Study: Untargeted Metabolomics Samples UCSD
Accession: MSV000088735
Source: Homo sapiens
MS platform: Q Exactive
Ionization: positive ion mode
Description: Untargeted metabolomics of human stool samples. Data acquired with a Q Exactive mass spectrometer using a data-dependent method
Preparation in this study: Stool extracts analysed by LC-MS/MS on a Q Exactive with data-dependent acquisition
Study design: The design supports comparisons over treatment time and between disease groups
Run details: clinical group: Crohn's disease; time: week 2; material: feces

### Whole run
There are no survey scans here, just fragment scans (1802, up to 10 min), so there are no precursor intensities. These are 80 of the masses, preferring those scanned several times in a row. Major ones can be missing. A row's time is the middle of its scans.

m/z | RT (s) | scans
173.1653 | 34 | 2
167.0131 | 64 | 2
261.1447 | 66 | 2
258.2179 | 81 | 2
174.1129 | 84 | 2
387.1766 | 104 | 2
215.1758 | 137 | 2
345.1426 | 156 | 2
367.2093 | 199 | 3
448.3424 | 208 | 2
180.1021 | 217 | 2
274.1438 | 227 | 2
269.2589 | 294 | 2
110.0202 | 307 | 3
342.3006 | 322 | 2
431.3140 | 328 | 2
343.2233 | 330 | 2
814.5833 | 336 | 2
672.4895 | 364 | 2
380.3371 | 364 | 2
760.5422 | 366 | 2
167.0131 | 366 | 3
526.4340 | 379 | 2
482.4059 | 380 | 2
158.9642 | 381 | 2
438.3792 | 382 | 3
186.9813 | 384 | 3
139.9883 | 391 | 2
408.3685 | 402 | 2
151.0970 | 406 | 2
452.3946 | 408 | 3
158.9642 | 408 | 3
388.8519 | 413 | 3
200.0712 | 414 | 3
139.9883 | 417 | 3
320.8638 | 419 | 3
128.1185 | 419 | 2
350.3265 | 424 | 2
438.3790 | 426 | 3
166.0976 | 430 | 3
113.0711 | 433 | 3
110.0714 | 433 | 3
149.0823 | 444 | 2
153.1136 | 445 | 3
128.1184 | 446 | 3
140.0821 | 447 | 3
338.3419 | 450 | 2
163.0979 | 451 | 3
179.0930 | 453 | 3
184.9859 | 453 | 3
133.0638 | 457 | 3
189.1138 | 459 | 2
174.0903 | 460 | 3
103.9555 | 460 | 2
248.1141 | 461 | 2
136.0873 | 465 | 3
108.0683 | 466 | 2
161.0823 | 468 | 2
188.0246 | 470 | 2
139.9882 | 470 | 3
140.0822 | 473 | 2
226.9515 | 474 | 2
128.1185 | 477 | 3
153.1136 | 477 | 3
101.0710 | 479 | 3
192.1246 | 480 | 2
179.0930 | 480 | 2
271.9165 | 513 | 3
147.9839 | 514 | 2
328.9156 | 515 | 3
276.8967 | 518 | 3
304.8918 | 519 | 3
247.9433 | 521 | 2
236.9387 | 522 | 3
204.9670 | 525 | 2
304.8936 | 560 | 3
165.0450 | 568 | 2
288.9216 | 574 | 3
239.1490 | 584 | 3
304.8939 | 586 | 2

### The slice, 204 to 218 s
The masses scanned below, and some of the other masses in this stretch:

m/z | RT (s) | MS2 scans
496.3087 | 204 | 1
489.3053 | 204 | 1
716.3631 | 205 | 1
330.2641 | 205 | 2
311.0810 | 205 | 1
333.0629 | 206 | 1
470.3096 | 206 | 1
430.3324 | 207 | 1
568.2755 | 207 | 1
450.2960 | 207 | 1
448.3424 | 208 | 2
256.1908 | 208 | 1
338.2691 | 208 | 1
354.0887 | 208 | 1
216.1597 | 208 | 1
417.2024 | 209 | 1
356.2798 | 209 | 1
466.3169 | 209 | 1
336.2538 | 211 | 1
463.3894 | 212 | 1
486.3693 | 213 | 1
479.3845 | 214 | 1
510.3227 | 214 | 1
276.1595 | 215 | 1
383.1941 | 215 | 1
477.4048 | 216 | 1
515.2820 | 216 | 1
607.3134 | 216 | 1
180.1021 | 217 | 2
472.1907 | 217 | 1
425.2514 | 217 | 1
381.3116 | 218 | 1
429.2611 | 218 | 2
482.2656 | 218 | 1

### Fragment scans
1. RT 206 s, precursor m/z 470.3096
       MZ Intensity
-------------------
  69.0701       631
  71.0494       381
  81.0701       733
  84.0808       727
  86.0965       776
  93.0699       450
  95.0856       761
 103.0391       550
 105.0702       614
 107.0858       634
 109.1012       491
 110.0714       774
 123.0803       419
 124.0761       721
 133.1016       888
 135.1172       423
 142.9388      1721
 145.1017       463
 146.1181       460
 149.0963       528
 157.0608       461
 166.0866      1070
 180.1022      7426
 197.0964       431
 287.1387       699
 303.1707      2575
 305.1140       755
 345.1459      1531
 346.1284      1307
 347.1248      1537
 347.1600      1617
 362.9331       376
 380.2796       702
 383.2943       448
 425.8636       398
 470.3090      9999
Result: Fragments with one fitting formula: 157.0608 C6H9N2O3+, 149.0963 C10H13O+, 146.1181 C7H16NO2+, 145.1017 C11H13+, 135.1172 C10H15+, 133.1016 C10H13+, 124.0761 C7H10NO+, 110.0714 C5H8N3+, 109.1012 C8H13+, 107.0858 C8H11+, 105.0702 C8H9+, 103.0391 C4H7O3+, 95.0856 C7H11+, 93.0699 C7H9+, 86.0965 C5H12N+, 84.0808 C5H10N+, 81.0701 C6H9+, 71.0494 C4H7O+, 69.0701 C5H9+.

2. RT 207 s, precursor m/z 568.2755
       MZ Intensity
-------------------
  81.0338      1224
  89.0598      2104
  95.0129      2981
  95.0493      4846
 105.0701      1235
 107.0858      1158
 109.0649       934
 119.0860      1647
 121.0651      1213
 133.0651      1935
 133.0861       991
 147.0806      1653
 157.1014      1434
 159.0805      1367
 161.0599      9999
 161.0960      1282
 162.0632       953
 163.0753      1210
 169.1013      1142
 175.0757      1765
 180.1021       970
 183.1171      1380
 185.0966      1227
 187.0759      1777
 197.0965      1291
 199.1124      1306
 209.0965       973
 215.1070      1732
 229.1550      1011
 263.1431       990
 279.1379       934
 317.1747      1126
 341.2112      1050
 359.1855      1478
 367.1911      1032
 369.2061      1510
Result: Likely formula C28H38O11 ([M+NH4]+, ion C28H42NO11+). Confidence 0.73.
Annotated peaks: 369.2061 C23H29O4+ (C5H13NO7 lost); 359.1855 C21H27O5+; 341.2112 C22H29O3+; 317.1747 C19H25O4+; 279.1379 C19H19O2+; 263.1431 C19H19O+; 215.1070 C14H15O2+; 209.0965 C15H13O+; 199.1124 C14H15O+; 197.0965 C14H13O+; 187.0759 C12H11O2+; 185.0966 C13H13O+; 183.1171 C14H15+; 180.1021 C10H14NO2+; 175.0757 C11H11O2+; 169.1013 C13H13+; 163.0753 C10H11O2+; 161.0960 C11H13O+; 161.0599 C10H9O2+; 159.0805 C11H11O+; 157.1014 C12H13+; 147.0806 C10H11O+; 133.0861 C6H13O3+; 133.0651 C9H9O+; 121.0651 C8H9O+; 119.0860 C9H11+; 109.0649 C7H9O+; 107.0858 C8H11+; 105.0701 C8H9+; 95.0493 C6H7O+; 95.0129 C5H3O2+; 89.0598 C4H9O2+; 81.0338 C5H5O+

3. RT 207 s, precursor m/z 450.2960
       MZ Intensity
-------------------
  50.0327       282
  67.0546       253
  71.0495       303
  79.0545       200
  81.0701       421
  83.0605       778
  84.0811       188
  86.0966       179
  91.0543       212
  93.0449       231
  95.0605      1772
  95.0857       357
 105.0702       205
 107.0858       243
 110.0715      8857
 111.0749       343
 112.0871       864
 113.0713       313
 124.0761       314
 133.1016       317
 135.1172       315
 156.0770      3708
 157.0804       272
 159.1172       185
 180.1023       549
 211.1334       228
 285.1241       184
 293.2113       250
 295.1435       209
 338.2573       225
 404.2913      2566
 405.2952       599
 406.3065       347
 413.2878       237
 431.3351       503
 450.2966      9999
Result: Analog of FA 18:2 amide of histidine; mass difference +31.9898, +O2. Likely C24H39N3O5, observed as [M+H]+. The formula is firmer than the structure.
Annotated peaks: 450.2966 C24H40N3O5+ (precursor); 404.2913 C23H38N3O3+ (CH2O2 lost); 156.0770 C6H10N3O2+; 112.0871 C5H10N3+; 110.0715 C5H8N3+; 95.0857 C7H11+; 95.0605 C5H7N2+; 93.0449 C5H5N2+; 83.0605 C4H7N2+; 81.0701 C6H9+

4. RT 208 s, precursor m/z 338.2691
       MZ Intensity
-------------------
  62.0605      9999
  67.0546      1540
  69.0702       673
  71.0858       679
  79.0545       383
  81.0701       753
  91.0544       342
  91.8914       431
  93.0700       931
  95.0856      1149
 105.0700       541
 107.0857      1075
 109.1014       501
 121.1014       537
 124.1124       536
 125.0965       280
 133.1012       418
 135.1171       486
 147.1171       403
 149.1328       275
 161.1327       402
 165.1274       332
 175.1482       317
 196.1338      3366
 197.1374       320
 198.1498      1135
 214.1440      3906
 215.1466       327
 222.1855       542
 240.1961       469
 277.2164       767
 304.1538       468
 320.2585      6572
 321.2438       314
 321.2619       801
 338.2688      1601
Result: A weak lead: NAE 18:3;O, C20H35NO3, [M+H]+. Confidence 0.70.
Annotated peaks: 338.2688 C20H36NO3+ (precursor); 320.2585 C20H34NO2+ (H2O lost); 277.2164 C18H29O2+ (C2H7NO lost); 240.1961 C14H26NO2+ (C6H10O lost); 222.1855 C14H24NO+ (C6H12O2 lost); 214.1440 C11H20NO3+ (C9H16 lost); 198.1498 C11H20NO2+ (C9H16O lost); 196.1338 C11H18NO2+ (C9H18O lost); 161.1327 C12H17+ (C8H19NO3 lost); 147.1171 C11H15+ (C9H21NO3 lost); 135.1171 C10H15+; 133.1012 C10H13+; 124.1124 C8H14N+; 121.1014 C9H13+; 109.1014 C8H13+; 107.0857 C8H11+; 105.0700 C8H9+; 95.0856 C7H11+; 93.0700 C7H9+; 81.0701 C6H9+; 71.0858 C5H11+; 69.0702 C5H9+; 67.0546 C5H7+; 62.0605 C2H8NO+

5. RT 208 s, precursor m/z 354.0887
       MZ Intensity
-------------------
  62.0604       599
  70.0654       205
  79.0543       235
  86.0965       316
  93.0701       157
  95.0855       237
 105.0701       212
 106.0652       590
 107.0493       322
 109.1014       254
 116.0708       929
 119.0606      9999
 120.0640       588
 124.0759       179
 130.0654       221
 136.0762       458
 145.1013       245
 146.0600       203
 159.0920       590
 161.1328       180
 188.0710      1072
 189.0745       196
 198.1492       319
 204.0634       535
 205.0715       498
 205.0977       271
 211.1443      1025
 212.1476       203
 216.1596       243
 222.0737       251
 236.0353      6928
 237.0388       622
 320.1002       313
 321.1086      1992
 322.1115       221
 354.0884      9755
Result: [M+H]+ of C16H14F3N3OS, probably Cc1c(OCC(F)(F)F)ccnc1CSc1nc2ccccc2[nH]1. Confidence 0.79.
Candidates for C16H14F3N3OS [M+H]+, with the chance of each: 79% Cc1c(OCC(F)(F)F)ccnc1CSc1nc2ccccc2[nH]1; 21% not listed
Annotated peaks: 354.0884 C16H15F3N3OS+ (precursor); 321.1086 C16H14F3N3O+•; 204.0634 C9H9F3NO+ (C7H6N2S lost); 159.0920 C10H11N2+ (C6H4F3NOS lost); 136.0762 C8H10NO+; 119.0606 C7H7N2+; 106.0652 C7H8N+; 62.0604 C2H8NO+

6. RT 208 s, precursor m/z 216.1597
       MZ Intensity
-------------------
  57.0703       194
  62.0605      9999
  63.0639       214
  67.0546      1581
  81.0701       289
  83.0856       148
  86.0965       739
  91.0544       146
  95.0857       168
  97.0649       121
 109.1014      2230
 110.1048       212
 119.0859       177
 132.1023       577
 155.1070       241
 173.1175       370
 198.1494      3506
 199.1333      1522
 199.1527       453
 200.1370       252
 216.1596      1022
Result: Composition C11H22NO3+; not identified further. Confidence 1.00.
Annotated peaks: 216.1596 C11H22NO3+ (precursor); 199.1333 C11H19O3+ (NH3 lost); 198.1494 C11H20NO2+ (H2O lost); 132.1023 C6H14NO2+ (C5H8O lost); 109.1014 C8H13+ (C3H9NO3 lost); 86.0965 C5H12N+ (C6H10O3 lost); 67.0546 C5H7+ (C6H15NO3 lost); 62.0605 C2H8NO+ (C9H14O2 lost)

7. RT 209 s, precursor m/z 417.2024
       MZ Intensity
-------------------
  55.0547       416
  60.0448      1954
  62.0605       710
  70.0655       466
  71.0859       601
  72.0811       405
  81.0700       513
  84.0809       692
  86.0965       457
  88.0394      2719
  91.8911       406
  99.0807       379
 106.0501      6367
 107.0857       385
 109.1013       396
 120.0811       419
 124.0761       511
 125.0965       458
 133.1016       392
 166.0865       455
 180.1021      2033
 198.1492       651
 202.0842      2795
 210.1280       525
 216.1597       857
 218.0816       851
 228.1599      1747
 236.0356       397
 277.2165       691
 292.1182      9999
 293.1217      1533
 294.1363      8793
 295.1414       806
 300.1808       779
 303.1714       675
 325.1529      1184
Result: Ranked ion formulas (unconfirmed): C22H29N2O6+, score 0.70. The first would be C22H28N2O6 as [M+H]+. Assuming C22H29N2O6+: fragments: 303.1714 C17H23N2O3+, 292.1182 C15H18NO5+, 228.1599 C12H22NO3+, 218.0816 C12H12NO3+, 216.1597 C11H22NO3+, 210.1280 C15H16N+, 198.1492 C11H20NO2+, 180.1021 C10H14NO2+, 166.0865 C9H12NO2+, 125.0965 C8H13O+, 124.0761 C7H10NO+, 120.0811 C8H10N+, 106.0501 C3H8NO3+, 88.0394 C3H6NO2+, 86.0965 C5H12N+, 84.0809 C5H10N+, 81.0700 C6H9+, 72.0811 C4H10N+, 71.0859 C5H11+, 70.0655 C4H8N+, 62.0605 C2H8NO+, 60.0448 C2H6NO+, 55.0547 C4H7+.

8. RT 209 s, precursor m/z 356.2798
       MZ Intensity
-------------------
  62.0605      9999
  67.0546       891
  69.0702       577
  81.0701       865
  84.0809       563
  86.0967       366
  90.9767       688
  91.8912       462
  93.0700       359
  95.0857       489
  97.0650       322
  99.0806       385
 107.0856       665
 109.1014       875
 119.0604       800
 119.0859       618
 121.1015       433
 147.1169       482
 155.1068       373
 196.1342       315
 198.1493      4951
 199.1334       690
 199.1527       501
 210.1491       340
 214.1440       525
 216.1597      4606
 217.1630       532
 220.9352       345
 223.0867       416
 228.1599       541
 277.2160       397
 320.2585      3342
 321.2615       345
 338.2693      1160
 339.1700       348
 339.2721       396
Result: Likely formula C20H37NO4 ([M+H]+, ion C20H38NO4+). Confidence 0.88.
Annotated peaks: 338.2693 C20H36NO3+ (H2O lost); 320.2585 C20H34NO2+ (2 H2O lost); 228.1599 C12H22NO3+ (C8H16O lost); 216.1597 C11H22NO3+ (C9H16O lost); 214.1440 C11H20NO3+ (C9H18O lost); 199.1334 C11H19O3+ (C9H19NO lost); 198.1493 C11H20NO2+ (C9H18O2 lost); 147.1169 C11H15+; 121.1015 C9H13+; 119.0859 C9H11+; 109.1014 C8H13+; 107.0856 C8H11+; 95.0857 C7H11+; 84.0809 C5H10N+; 81.0701 C6H9+; 69.0702 C5H9+; 67.0546 C5H7+; 62.0605 C2H8NO+

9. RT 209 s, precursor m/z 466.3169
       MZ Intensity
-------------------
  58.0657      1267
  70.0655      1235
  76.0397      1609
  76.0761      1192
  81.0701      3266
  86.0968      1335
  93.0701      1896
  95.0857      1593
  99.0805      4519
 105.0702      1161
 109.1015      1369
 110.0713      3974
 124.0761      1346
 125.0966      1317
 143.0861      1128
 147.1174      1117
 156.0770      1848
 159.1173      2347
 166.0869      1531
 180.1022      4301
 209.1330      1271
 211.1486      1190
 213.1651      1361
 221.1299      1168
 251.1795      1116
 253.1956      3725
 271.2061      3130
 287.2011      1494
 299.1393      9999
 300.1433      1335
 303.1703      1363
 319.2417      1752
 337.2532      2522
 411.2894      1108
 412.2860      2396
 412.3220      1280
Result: Ion formula probably C26H44NO6+. Confidence 0.76.
Annotated peaks: 412.2860 C26H38NO3+ (3 H2O lost); 337.2532 C24H33O+; 319.2417 C24H31+; 287.2011 C19H27O2+ (C7H17NO4 lost); 271.2061 C19H27O+ (C7H17NO5 lost); 253.1956 C19H25+; 251.1795 C19H23+; 213.1651 C16H21+; 211.1486 C16H19+; 209.1330 C16H17+; 180.1022 C10H14NO2+; 166.0869 C9H12NO2+; 159.1173 C12H15+; 147.1174 C11H15+; 143.0861 C11H11+; 125.0966 C8H13O+; 109.1015 C8H13+; 105.0702 C8H9+; 99.0805 C6H11O+; 95.0857 C7H11+; 93.0701 C7H9+; 81.0701 C6H9+

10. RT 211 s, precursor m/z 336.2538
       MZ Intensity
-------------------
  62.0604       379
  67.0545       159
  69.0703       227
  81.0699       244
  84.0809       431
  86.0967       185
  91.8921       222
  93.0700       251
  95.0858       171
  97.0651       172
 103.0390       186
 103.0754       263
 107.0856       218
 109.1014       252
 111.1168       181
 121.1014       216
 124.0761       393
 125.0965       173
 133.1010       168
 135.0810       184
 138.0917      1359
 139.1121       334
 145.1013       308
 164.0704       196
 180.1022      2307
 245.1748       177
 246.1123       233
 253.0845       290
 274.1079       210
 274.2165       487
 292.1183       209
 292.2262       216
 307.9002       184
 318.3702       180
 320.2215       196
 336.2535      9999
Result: Ion formula probably C20H34NO3+. Confidence 0.89.
Annotated peaks: 336.2535 C20H34NO3+ (precursor); 320.2215 C19H30NO3+ (CH4 lost); 274.2165 C18H28NO+ (C2H6O2 lost); 180.1022 C10H14NO2+ (C10H20O lost); 164.0704 C9H10NO2+ (C11H24O lost); 145.1013 C11H13+ (C9H21NO3 lost); 139.1121 C9H15O+ (C11H19NO2 lost); 138.0917 C8H12NO+ (C12H22O2 lost); 135.0810 C9H11O+; 133.1010 C10H13+; 125.0965 C8H13O+; 124.0761 C7H10NO+; 121.1014 C9H13+; 111.1168 C8H15+; 109.1014 C8H13+; 107.0856 C8H11+; 103.0754 C5H11O2+; 103.0390 C4H7O3+; 97.0651 C6H9O+; 95.0858 C7H11+; 93.0700 C7H9+; 86.0967 C5H12N+; 84.0809 C5H10N+; 81.0699 C6H9+; 69.0703 C5H9+; 67.0545 C5H7+; 62.0604 C2H8NO+

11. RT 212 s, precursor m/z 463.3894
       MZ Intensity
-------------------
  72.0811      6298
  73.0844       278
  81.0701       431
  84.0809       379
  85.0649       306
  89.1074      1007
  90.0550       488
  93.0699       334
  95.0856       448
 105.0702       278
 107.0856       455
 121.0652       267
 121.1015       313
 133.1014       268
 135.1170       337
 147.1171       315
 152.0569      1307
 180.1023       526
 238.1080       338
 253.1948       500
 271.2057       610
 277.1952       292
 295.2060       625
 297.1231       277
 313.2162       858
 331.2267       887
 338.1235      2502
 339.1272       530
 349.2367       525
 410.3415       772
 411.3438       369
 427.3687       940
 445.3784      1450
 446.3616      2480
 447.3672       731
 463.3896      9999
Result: Likely formula C28H50N2O3 ([M+H]+, ion C28H51N2O3+). Confidence 0.77.
Annotated peaks: 463.3896 C28H51N2O3+ (precursor); 445.3784 C28H49N2O2+ (H2O lost); 427.3687 C28H47N2O+ (2 H2O lost); 410.3415 C28H44NO+ (2 H2O + NH3 lost); 253.1948 C19H25+; 180.1023 C10H14NO2+; 147.1171 C11H15+; 135.1170 C10H15+; 133.1014 C10H13+; 121.1015 C9H13+; 121.0652 C8H9O+; 107.0856 C8H11+; 105.0702 C8H9+; 95.0856 C7H11+; 93.0699 C7H9+; 90.0550 C3H8NO2+; 89.1074 C4H13N2+; 85.0649 C5H9O+; 84.0809 C5H10N+; 81.0701 C6H9+; 72.0811 C4H10N+

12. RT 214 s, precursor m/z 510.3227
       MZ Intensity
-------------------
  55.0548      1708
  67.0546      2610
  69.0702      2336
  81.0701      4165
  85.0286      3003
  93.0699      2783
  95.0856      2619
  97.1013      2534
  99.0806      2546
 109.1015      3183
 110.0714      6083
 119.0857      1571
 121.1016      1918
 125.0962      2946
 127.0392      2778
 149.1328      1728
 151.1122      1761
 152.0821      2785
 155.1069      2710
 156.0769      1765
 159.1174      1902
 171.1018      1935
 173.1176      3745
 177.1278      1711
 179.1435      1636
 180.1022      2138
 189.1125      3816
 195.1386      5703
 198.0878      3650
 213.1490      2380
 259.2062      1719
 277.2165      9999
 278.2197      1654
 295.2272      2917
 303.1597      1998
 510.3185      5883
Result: Fragments with one fitting formula: 173.1176 C9H17O3+, 171.1018 C9H15O3+, 159.1174 C12H15+, 156.0769 C6H10N3O2+, 155.1069 C9H15O2+, 152.0821 C7H10N3O+, 151.1122 C10H15O+, 149.1328 C11H17+, 127.0392 C6H7O3+, 125.0962 C8H13O+, 121.1016 C9H13+, 119.0857 C9H11+, 110.0714 C5H8N3+, 109.1015 C8H13+, 99.0806 C6H11O+, 97.1013 C7H13+, 95.0856 C7H11+, 93.0699 C7H9+, 85.0286 C4H5O2+, 81.0701 C6H9+, 69.0702 C5H9+, 67.0546 C5H7+, 55.0548 C4H7+. Often a marker: 110.0714 (histidine immonium); isomers are possible.

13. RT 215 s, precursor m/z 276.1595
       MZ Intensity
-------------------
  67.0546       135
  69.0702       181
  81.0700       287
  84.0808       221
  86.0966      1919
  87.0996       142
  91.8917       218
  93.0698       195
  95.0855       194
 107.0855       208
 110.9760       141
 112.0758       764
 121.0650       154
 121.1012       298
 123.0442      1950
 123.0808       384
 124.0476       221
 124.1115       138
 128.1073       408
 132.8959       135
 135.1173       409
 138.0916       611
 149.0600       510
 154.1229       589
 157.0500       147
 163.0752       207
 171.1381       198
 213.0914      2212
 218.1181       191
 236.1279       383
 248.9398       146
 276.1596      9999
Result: Likely formula C16H21NO3 ([M+H]+, ion C16H22NO3+). Confidence 0.88.
Candidates for C16H21NO3 [M+H]+, with the chance of each: 18% O=C(C=CCCc1ccc(O)c(O)c1)N1CCCCC1 (in silico); 82% not listed
Annotated peaks: 276.1596 C16H22NO3+ (precursor); 236.1279 C13H18NO3+ (C3H4 lost); 218.1181 C13H16NO2+ (C3H6O lost); 213.0914 C14H13O2+; 171.1381 C10H19O2+ (C6H3NO lost); 163.0752 C10H11O2+ (C6H11NO lost); 154.1229 C9H16NO+ (C7H6O2 lost); 149.0600 C9H9O2+ (C7H13NO lost); 138.0916 C8H12NO+ (C8H10O2 lost); 135.1173 C10H15+ (C6H7NO3 lost); 128.1073 C7H14NO+ (C9H8O2 lost); 124.1115 C8H14N+ (C8H8O3 lost); 123.0808 C8H11O+ (C8H11NO2 lost); 123.0442 C7H7O2+ (C9H15NO lost); 121.1012 C9H13+ (C7H9NO3 lost); 121.0650 C8H9O+ (C8H13NO2 lost); 112.0758 C6H10NO+ (C10H12O2 lost); 107.0855 C8H11+ (C8H11NO3 lost); 95.0855 C7H11+ (C9H11NO3 lost); 93.0698 C7H9+ (C9H13NO3 lost); 86.0966 C5H12N+ (C11H10O3 lost); 84.0808 C5H10N+ (C11H12O3 lost); 81.0700 C6H9+ (C10H13NO3 lost); 69.0702 C5H9+; 67.0546 C5H7+

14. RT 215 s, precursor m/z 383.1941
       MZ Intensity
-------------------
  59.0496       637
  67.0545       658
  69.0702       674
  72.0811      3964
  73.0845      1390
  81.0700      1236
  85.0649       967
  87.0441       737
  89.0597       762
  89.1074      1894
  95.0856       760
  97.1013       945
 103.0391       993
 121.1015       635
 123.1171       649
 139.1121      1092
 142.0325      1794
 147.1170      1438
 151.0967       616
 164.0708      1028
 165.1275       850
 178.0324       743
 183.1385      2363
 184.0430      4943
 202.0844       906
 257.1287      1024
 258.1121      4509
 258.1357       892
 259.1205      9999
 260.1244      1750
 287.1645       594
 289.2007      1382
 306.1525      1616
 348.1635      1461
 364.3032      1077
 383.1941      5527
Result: Fragments with one fitting formula: 165.1275 C11H17O+, 147.1170 C11H15+, 139.1121 C9H15O+, 123.1171 C9H15+, 121.1015 C9H13+, 103.0391 C4H7O3+, 97.1013 C7H13+, 95.0856 C7H11+, 89.1074 C4H13N2+, 89.0597 C4H9O2+, 87.0441 C4H7O2+, 85.0649 C5H9O+, 81.0700 C6H9+, 72.0811 C4H10N+, 69.0702 C5H9+, 67.0545 C5H7+, 59.0496 C3H7O+.

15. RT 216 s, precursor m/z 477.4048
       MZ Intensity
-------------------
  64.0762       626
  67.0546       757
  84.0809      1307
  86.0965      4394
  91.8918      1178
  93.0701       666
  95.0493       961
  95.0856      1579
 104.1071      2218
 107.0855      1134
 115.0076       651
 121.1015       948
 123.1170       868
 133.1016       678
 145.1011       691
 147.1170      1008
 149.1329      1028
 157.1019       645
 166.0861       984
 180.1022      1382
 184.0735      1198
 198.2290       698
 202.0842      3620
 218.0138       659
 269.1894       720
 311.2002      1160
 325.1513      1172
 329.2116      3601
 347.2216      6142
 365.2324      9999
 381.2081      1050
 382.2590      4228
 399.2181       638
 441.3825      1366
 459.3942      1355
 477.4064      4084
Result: Neutral losses: H2O to 459.3942. Fragments with one fitting formula: 157.1019 C12H13+, 149.1329 C11H17+, 147.1170 C11H15+, 145.1011 C11H13+, 133.1016 C10H13+, 123.1170 C9H15+, 121.1015 C9H13+, 107.0855 C8H11+, 104.1071 C5H14NO+, 95.0856 C7H11+, 95.0493 C6H7O+, 93.0701 C7H9+, 86.0965 C5H12N+, 84.0809 C5H10N+, 67.0546 C5H7+. Often a marker: 104.1071 (choline); isomers are possible.

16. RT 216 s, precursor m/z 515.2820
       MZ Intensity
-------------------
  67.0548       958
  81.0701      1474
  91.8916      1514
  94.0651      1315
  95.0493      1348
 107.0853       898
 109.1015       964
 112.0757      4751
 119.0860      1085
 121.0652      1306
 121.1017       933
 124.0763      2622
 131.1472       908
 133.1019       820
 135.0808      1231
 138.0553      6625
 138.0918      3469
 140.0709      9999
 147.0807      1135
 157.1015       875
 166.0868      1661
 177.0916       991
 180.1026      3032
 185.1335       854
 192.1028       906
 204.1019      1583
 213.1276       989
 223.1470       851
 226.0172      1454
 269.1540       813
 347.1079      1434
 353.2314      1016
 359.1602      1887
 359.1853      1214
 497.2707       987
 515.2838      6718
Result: Fragments with one fitting formula: 166.0868 C9H12NO2+, 157.1015 C12H13+, 140.0709 C7H10NO2+, 138.0918 C8H12NO+, 138.0553 C7H8NO2+, 135.0808 C9H11O+, 133.1019 C10H13+, 124.0763 C7H10NO+, 121.1017 C9H13+, 121.0652 C8H9O+, 119.0860 C9H11+, 112.0757 C6H10NO+, 109.1015 C8H13+, 107.0853 C8H11+, 95.0493 C6H7O+, 94.0651 C6H8N+, 81.0701 C6H9+, 67.0548 C5H7+.

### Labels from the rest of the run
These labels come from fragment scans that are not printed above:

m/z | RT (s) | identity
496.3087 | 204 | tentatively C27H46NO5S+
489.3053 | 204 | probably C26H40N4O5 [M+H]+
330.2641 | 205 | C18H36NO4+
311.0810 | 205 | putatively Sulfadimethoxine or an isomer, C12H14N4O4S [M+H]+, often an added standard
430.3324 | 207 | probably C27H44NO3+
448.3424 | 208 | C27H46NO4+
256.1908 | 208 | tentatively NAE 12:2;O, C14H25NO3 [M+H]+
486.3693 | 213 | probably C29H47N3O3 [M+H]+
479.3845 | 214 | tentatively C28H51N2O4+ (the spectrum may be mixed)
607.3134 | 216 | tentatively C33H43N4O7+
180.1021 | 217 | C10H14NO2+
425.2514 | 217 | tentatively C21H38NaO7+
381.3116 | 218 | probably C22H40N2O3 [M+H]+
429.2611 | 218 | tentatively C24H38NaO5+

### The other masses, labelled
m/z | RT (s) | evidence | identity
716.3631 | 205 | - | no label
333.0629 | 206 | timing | probably [M+Na]+ of the molecule that gives 311.0810 (putatively Sulfadimethoxine or an isomer), often an added standard
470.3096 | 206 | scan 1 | no label
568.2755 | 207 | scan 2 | probably C28H38O11 [M+NH4]+
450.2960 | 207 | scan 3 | probably C24H39N3O5 [M+H]+
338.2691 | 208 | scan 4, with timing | tentatively NAE 18:3;O, C20H35NO3 [M+H]+, though it may just be [M+H-H2O]+ of the molecule that gives 356.2798 (C20H37NO4)
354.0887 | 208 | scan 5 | likely Cc1c(OCC(F)(F)F)ccnc1CSc1nc2ccccc2[nH]1, C16H14F3N3OS [M+H]+
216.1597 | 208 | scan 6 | C11H22NO3+
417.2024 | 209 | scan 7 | no label
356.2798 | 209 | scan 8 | probably C20H37NO4 [M+H]+
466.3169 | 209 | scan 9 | tentatively C26H44NO6+
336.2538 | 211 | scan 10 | tentatively C20H34NO3+
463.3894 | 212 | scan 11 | probably C28H50N2O3 [M+H]+
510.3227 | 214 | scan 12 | no label
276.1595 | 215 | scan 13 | probably C16H21NO3 [M+H]+
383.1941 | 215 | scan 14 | no label
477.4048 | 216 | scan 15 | no label
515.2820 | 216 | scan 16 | no label
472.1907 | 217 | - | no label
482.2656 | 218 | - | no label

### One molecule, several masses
- At 205 s, 2 masses probably come from one molecule, putatively Sulfadimethoxine or an isomer (C12H14N4O4S), often an added standard: 311.0810 [M+H]+ and 333.0629 [M+Na]+.